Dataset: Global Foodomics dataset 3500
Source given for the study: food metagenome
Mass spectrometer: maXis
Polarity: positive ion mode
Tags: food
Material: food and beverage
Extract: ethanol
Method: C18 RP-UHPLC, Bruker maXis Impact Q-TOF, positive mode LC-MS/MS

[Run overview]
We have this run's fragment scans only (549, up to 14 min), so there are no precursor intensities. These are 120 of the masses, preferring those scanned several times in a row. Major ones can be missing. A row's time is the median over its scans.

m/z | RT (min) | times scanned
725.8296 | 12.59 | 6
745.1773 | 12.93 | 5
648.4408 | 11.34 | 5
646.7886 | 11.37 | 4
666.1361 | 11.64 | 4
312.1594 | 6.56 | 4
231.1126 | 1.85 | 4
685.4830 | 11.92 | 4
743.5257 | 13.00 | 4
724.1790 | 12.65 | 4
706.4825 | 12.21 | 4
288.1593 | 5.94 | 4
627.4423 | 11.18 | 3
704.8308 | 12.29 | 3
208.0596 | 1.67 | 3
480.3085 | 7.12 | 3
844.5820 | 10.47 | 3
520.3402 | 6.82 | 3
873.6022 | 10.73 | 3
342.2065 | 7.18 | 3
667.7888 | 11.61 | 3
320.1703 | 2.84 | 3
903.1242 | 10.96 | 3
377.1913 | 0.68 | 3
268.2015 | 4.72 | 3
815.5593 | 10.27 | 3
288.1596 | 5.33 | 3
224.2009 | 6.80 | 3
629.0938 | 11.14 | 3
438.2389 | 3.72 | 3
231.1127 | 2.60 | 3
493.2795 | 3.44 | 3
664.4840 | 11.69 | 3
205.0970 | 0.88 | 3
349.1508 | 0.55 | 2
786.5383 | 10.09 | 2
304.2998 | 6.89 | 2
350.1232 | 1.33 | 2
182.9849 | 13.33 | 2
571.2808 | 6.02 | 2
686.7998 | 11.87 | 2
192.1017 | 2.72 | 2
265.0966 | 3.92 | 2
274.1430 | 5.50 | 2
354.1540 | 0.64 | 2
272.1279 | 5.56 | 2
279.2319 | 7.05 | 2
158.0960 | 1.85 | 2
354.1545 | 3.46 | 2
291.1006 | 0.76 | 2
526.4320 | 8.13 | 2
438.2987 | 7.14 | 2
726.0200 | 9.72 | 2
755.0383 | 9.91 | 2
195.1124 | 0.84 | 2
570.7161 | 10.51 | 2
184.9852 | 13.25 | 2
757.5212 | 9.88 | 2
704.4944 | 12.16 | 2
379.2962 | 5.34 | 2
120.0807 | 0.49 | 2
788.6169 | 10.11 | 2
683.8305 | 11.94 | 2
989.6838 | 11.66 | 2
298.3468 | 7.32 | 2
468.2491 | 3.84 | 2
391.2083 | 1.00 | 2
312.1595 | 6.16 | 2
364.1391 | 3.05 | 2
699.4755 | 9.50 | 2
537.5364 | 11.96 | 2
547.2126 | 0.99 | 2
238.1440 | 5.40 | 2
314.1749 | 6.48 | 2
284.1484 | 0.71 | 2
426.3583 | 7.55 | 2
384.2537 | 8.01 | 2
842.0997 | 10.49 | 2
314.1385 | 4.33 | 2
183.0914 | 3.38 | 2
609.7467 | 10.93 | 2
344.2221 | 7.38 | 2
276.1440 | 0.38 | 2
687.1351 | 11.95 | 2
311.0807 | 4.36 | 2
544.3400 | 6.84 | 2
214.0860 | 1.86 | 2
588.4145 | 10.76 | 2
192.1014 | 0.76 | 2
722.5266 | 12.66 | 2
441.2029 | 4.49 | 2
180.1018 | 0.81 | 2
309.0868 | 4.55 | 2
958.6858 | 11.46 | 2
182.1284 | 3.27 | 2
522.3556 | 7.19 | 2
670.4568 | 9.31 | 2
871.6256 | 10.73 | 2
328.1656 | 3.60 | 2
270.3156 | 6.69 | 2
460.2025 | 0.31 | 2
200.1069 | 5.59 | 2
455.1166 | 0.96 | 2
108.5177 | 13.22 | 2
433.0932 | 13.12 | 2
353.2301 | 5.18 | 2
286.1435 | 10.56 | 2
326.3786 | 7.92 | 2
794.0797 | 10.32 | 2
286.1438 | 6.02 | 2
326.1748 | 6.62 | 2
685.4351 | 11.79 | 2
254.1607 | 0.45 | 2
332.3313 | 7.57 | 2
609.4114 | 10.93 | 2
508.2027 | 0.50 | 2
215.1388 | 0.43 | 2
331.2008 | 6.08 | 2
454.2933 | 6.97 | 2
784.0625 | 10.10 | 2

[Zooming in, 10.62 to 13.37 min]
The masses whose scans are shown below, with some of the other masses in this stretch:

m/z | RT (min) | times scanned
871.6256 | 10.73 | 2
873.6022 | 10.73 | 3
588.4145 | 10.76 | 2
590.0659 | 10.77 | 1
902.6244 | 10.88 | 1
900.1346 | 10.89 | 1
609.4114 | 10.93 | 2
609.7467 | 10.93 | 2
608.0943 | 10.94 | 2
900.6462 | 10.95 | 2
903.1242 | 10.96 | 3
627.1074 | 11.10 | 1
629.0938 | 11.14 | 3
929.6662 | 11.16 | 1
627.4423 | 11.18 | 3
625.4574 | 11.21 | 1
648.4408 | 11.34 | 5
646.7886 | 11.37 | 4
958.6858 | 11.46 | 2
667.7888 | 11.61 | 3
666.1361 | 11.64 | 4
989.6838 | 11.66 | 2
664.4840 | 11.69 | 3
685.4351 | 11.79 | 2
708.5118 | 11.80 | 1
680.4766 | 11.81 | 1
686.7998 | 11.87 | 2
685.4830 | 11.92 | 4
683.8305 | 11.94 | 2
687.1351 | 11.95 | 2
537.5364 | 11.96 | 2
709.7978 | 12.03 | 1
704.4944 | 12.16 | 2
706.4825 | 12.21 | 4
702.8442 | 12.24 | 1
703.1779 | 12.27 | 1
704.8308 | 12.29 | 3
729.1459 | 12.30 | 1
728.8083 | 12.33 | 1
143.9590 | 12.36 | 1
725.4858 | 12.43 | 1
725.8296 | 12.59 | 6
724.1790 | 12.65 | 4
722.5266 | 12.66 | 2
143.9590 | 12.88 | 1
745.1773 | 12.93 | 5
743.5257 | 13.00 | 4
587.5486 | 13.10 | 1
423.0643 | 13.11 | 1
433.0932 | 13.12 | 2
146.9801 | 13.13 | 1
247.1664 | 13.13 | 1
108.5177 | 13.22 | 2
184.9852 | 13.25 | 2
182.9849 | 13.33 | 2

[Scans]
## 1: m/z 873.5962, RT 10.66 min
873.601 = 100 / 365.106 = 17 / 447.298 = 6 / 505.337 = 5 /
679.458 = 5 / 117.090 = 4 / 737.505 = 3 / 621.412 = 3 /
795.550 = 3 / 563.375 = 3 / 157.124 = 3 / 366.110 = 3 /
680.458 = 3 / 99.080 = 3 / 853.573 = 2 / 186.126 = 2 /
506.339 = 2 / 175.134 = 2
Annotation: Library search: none. No formula scored well. Losses from the precursor: C6H6 to 795.550. Low-mass fragments fit 99.080 C6H11O+.

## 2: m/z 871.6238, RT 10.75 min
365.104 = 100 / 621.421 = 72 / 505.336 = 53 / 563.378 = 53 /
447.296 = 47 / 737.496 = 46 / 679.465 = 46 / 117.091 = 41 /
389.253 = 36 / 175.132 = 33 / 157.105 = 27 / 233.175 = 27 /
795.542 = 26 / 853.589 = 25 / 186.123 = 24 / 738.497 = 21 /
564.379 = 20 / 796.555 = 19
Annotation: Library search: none. No formula scored well.

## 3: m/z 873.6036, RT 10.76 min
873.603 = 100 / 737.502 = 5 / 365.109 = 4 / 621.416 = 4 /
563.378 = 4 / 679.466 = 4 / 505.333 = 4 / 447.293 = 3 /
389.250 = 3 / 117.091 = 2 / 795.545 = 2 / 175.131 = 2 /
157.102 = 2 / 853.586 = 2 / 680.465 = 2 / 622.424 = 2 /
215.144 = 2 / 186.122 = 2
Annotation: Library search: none. No formula scored well. Low-mass fragments fit 117.091 C6H13O2+.

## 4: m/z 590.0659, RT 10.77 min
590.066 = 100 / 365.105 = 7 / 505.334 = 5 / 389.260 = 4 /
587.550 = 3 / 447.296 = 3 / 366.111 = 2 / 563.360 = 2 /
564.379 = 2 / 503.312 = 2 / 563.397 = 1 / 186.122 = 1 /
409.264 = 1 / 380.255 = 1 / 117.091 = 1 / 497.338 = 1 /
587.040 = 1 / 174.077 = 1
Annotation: Reads as inorganic or metal-containing ion. This scan alone may not settle the call.

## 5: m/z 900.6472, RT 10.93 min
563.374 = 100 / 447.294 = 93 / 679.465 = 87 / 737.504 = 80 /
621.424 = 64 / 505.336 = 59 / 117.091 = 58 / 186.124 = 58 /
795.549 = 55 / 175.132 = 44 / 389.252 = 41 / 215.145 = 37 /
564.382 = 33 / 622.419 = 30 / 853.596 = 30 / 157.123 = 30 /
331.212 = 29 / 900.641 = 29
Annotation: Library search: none. No formula scored well.

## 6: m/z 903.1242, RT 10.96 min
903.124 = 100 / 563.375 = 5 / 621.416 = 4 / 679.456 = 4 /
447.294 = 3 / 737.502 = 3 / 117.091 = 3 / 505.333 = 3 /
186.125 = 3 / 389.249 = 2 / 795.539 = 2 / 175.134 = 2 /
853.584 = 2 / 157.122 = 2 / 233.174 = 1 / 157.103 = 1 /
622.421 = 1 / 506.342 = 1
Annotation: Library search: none. No formula scored well. Low-mass fragments fit 157.122 C9H17O2+, 117.091 C6H13O2+.

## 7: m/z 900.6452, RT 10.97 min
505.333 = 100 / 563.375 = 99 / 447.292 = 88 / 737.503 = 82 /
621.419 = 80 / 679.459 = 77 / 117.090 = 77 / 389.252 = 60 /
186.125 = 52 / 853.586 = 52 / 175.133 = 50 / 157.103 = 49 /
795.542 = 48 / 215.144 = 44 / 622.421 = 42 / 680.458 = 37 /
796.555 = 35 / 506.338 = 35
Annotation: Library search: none. No formula scored well.

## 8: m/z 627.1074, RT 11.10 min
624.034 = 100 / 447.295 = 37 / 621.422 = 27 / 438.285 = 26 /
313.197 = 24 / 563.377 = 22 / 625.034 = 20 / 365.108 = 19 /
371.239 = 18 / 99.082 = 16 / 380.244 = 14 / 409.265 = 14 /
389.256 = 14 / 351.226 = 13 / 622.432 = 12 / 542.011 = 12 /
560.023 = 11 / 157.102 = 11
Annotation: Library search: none. No formula scored well.

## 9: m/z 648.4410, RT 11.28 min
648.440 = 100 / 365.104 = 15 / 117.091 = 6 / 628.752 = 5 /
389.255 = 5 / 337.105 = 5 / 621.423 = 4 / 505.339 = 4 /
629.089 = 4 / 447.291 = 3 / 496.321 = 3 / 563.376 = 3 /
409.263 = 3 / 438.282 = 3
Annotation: Tentative composition C39H63NNaO3S+. This scan alone may not settle the call.

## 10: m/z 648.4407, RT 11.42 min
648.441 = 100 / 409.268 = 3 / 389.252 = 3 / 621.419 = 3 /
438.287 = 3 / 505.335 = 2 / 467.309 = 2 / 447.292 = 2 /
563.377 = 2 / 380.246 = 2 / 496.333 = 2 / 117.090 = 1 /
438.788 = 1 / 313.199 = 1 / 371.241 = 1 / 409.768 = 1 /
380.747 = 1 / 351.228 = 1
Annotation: Tentative composition C39H63NNaO3S+. This scan alone may not settle the call.
Peak formulas, by exact mass: 117.090 C6H13O2+; 313.199 C21H29S+; 351.228 C22H32NaO2+; 371.241 C24H35OS+; 389.252 C24H37O2S+; 447.292 C27H43O3S+; 496.333 C30H49NaO2S+•; 505.335 C31H48NNaOS+•; 621.419 C37H60NNaO3S+•; 648.441 C39H63NNaO3S+ (precursor)

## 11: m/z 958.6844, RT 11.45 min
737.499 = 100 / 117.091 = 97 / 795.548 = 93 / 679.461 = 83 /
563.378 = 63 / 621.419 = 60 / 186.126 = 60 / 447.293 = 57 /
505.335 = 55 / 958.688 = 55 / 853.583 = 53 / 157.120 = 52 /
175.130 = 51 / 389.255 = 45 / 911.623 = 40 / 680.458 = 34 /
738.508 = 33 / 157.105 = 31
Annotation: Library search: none. No formula scored well. Low-mass fragments fit 117.091 C6H13O2+.

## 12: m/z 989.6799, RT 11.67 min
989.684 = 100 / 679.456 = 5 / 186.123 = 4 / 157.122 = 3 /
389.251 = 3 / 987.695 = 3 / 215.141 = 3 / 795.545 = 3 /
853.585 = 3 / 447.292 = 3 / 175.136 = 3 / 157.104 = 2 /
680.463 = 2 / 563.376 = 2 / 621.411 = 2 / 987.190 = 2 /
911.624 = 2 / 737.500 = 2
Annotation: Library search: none. No formula scored well. Low-mass fragments fit 157.122 C9H17O2+.

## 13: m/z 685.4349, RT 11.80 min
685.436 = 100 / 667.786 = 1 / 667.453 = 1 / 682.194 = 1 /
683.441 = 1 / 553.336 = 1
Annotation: Tentative composition C42H63NaO4P+. Another ion of the same compound would help confirm this.

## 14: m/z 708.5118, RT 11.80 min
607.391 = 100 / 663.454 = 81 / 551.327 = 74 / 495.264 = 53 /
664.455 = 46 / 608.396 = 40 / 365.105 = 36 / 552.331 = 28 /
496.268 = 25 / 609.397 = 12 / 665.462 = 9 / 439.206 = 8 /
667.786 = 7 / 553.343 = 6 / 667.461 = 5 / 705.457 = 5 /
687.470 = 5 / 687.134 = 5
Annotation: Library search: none. Candidate ion formulas, none certain: C44H71NO4P+, score 0.09. Losses from the precursor: C2H7N to 663.454.

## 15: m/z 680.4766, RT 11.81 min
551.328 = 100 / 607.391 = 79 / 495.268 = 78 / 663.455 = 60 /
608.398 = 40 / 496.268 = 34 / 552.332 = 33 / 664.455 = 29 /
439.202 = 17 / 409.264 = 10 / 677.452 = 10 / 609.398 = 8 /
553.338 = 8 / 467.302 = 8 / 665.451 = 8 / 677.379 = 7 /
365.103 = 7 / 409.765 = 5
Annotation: Likely Tris(2,4-di-tert-butylphenyl)phosphate, CC(C)(C)c1ccc(OP(=O)(Oc2ccc(C(C)(C)C)cc2C(C)(C)C)Oc2ccc(C(C)(C)C)cc2C(C)(C)C)c(C(C)(C)C)c1 (C42H63O4P, [M+NH4]+).
Structure candidates for C42H63O4P [M+NH4]+, most likely first: Tris(2,4-di-tert-butylphenyl)phosphate, CC(C)(C)c1ccc(OP(=O)(Oc2ccc(C(C)(C)C)cc2C(C)(C)C)Oc2ccc(C(C)(C)C)cc2C(C)(C)C)c(C(C)(C)C)c1: 0.80; something else: 0.20
Peak formulas, by exact mass: 439.202 C26H32O4P+; 551.328 C34H48O4P+ loss of C8H19N; 607.391 C38H56O4P+ loss of C4H11N; 608.398 C38H57O4P+•; 663.455 C42H64O4P+ loss of NH3

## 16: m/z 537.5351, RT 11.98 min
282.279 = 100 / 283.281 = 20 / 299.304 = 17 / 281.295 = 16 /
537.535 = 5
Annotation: Tentatively N-[2-(hexadecanoylamino)ethyl]hexadecanamide, CCCCCCCCCCCCCCCC(=O)NCCNC(=O)CCCCCCCCCCCCCCC or a related isomer (C34H68N2O2, [M+H]+). Likely class: Fatty Acyls.
Peak formulas, by exact mass: 281.295 C18H37N2+; 282.279 C18H36NO+; 299.304 C18H39N2O+; 537.535 C34H69N2O2+ (precursor)

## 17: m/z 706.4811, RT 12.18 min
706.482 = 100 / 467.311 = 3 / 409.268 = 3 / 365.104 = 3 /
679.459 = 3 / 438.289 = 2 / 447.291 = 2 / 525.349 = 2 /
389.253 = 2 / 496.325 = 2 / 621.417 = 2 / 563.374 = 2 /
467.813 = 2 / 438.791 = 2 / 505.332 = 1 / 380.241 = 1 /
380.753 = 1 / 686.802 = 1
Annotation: Tentative composition C40H69NO7P+. This scan alone may not settle the call.

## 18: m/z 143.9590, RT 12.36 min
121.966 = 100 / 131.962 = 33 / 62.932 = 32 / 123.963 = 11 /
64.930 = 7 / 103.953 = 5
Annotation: Reads as inorganic or metal-containing ion.

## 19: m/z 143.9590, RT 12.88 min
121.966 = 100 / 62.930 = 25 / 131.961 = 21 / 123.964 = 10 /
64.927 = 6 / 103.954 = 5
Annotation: Reads as inorganic or metal-containing ion.

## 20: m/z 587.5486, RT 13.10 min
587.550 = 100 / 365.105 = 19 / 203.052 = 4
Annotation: The ion is C36H72N2NaO2+. Another ion of the same compound would help confirm this.

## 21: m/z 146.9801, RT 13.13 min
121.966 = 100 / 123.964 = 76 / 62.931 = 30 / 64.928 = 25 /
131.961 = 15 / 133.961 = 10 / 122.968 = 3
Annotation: Reads as inorganic or metal-containing ion.

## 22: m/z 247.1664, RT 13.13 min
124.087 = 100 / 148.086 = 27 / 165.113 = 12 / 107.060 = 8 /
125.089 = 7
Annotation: Tentative composition C12H19N6+.
Peak formulas, by exact mass: 107.060 C6H7N2+ loss of C6H12N4; 124.087 C6H10N3+ loss of C6H9N3; 148.086 C8H10N3+ loss of C4H9N3; 165.113 C8H13N4+ loss of C4H6N2

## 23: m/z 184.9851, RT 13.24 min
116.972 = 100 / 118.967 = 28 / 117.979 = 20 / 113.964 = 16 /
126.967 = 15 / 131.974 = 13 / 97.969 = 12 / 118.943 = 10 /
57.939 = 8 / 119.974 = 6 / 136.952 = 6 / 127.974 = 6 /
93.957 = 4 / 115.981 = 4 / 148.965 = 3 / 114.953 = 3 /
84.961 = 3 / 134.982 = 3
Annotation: Reads as inorganic or metal-containing ion.

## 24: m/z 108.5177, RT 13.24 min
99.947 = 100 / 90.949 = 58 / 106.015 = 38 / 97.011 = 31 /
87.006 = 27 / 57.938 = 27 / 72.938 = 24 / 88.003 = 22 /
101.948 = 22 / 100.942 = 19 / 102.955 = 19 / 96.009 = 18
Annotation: Reads as inorganic or metal-containing ion. This scan alone may not settle the call.

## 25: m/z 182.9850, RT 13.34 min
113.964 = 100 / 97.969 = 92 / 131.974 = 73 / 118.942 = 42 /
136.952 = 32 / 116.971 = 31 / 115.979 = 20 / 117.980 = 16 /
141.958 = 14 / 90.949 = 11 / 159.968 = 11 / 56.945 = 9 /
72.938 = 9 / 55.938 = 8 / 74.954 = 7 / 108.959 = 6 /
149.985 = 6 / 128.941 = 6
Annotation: Reads as inorganic or metal-containing ion.

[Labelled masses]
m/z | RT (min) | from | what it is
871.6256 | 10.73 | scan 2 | no label
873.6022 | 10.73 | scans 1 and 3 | no label
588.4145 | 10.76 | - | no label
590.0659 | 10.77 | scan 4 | probably an inorganic or metal-containing ion
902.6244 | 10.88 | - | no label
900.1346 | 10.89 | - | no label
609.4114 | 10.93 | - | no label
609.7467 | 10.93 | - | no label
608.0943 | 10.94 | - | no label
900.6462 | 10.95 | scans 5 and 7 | no label
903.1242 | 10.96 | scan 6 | no label
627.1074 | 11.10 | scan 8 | no label
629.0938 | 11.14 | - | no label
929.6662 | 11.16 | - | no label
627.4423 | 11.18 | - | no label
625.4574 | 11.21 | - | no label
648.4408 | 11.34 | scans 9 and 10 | tentatively C39H63NNaO3S+
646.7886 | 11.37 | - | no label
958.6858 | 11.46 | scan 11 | no label
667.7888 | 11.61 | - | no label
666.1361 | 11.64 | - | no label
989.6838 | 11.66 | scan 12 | no label
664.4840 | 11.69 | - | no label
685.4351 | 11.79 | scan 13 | tentatively C42H63NaO4P+
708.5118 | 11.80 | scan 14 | no label
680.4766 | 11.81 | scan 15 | likely Tris(2,4-di-tert-butylphenyl)phosphate, C42H63O4P [M+NH4]+, usually a lab contaminant
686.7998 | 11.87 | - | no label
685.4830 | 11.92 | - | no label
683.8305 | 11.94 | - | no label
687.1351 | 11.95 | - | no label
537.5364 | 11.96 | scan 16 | tentatively N-[2-(hexadecanoylamino)ethyl]hexadecanamide or an isomer, C34H68N2O2 [M+H]+, usually a lab contaminant
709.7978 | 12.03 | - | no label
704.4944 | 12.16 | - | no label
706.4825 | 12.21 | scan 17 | tentatively C40H69NO7P+
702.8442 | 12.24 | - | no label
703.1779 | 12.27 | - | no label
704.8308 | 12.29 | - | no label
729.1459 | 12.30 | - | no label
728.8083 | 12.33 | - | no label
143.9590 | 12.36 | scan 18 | probably an inorganic or metal-containing ion
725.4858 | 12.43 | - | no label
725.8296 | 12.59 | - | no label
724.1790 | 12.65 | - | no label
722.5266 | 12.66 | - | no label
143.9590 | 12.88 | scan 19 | probably an inorganic or metal-containing ion
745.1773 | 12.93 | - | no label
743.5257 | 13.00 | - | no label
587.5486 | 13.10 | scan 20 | probably C36H72N2NaO2+
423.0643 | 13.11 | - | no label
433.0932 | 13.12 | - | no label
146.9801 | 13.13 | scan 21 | probably an inorganic or metal-containing ion
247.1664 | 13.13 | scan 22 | tentatively C12H19N6+
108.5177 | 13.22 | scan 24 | probably an inorganic or metal-containing ion
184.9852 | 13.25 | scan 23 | probably an inorganic or metal-containing ion
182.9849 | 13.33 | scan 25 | probably an inorganic or metal-containing ion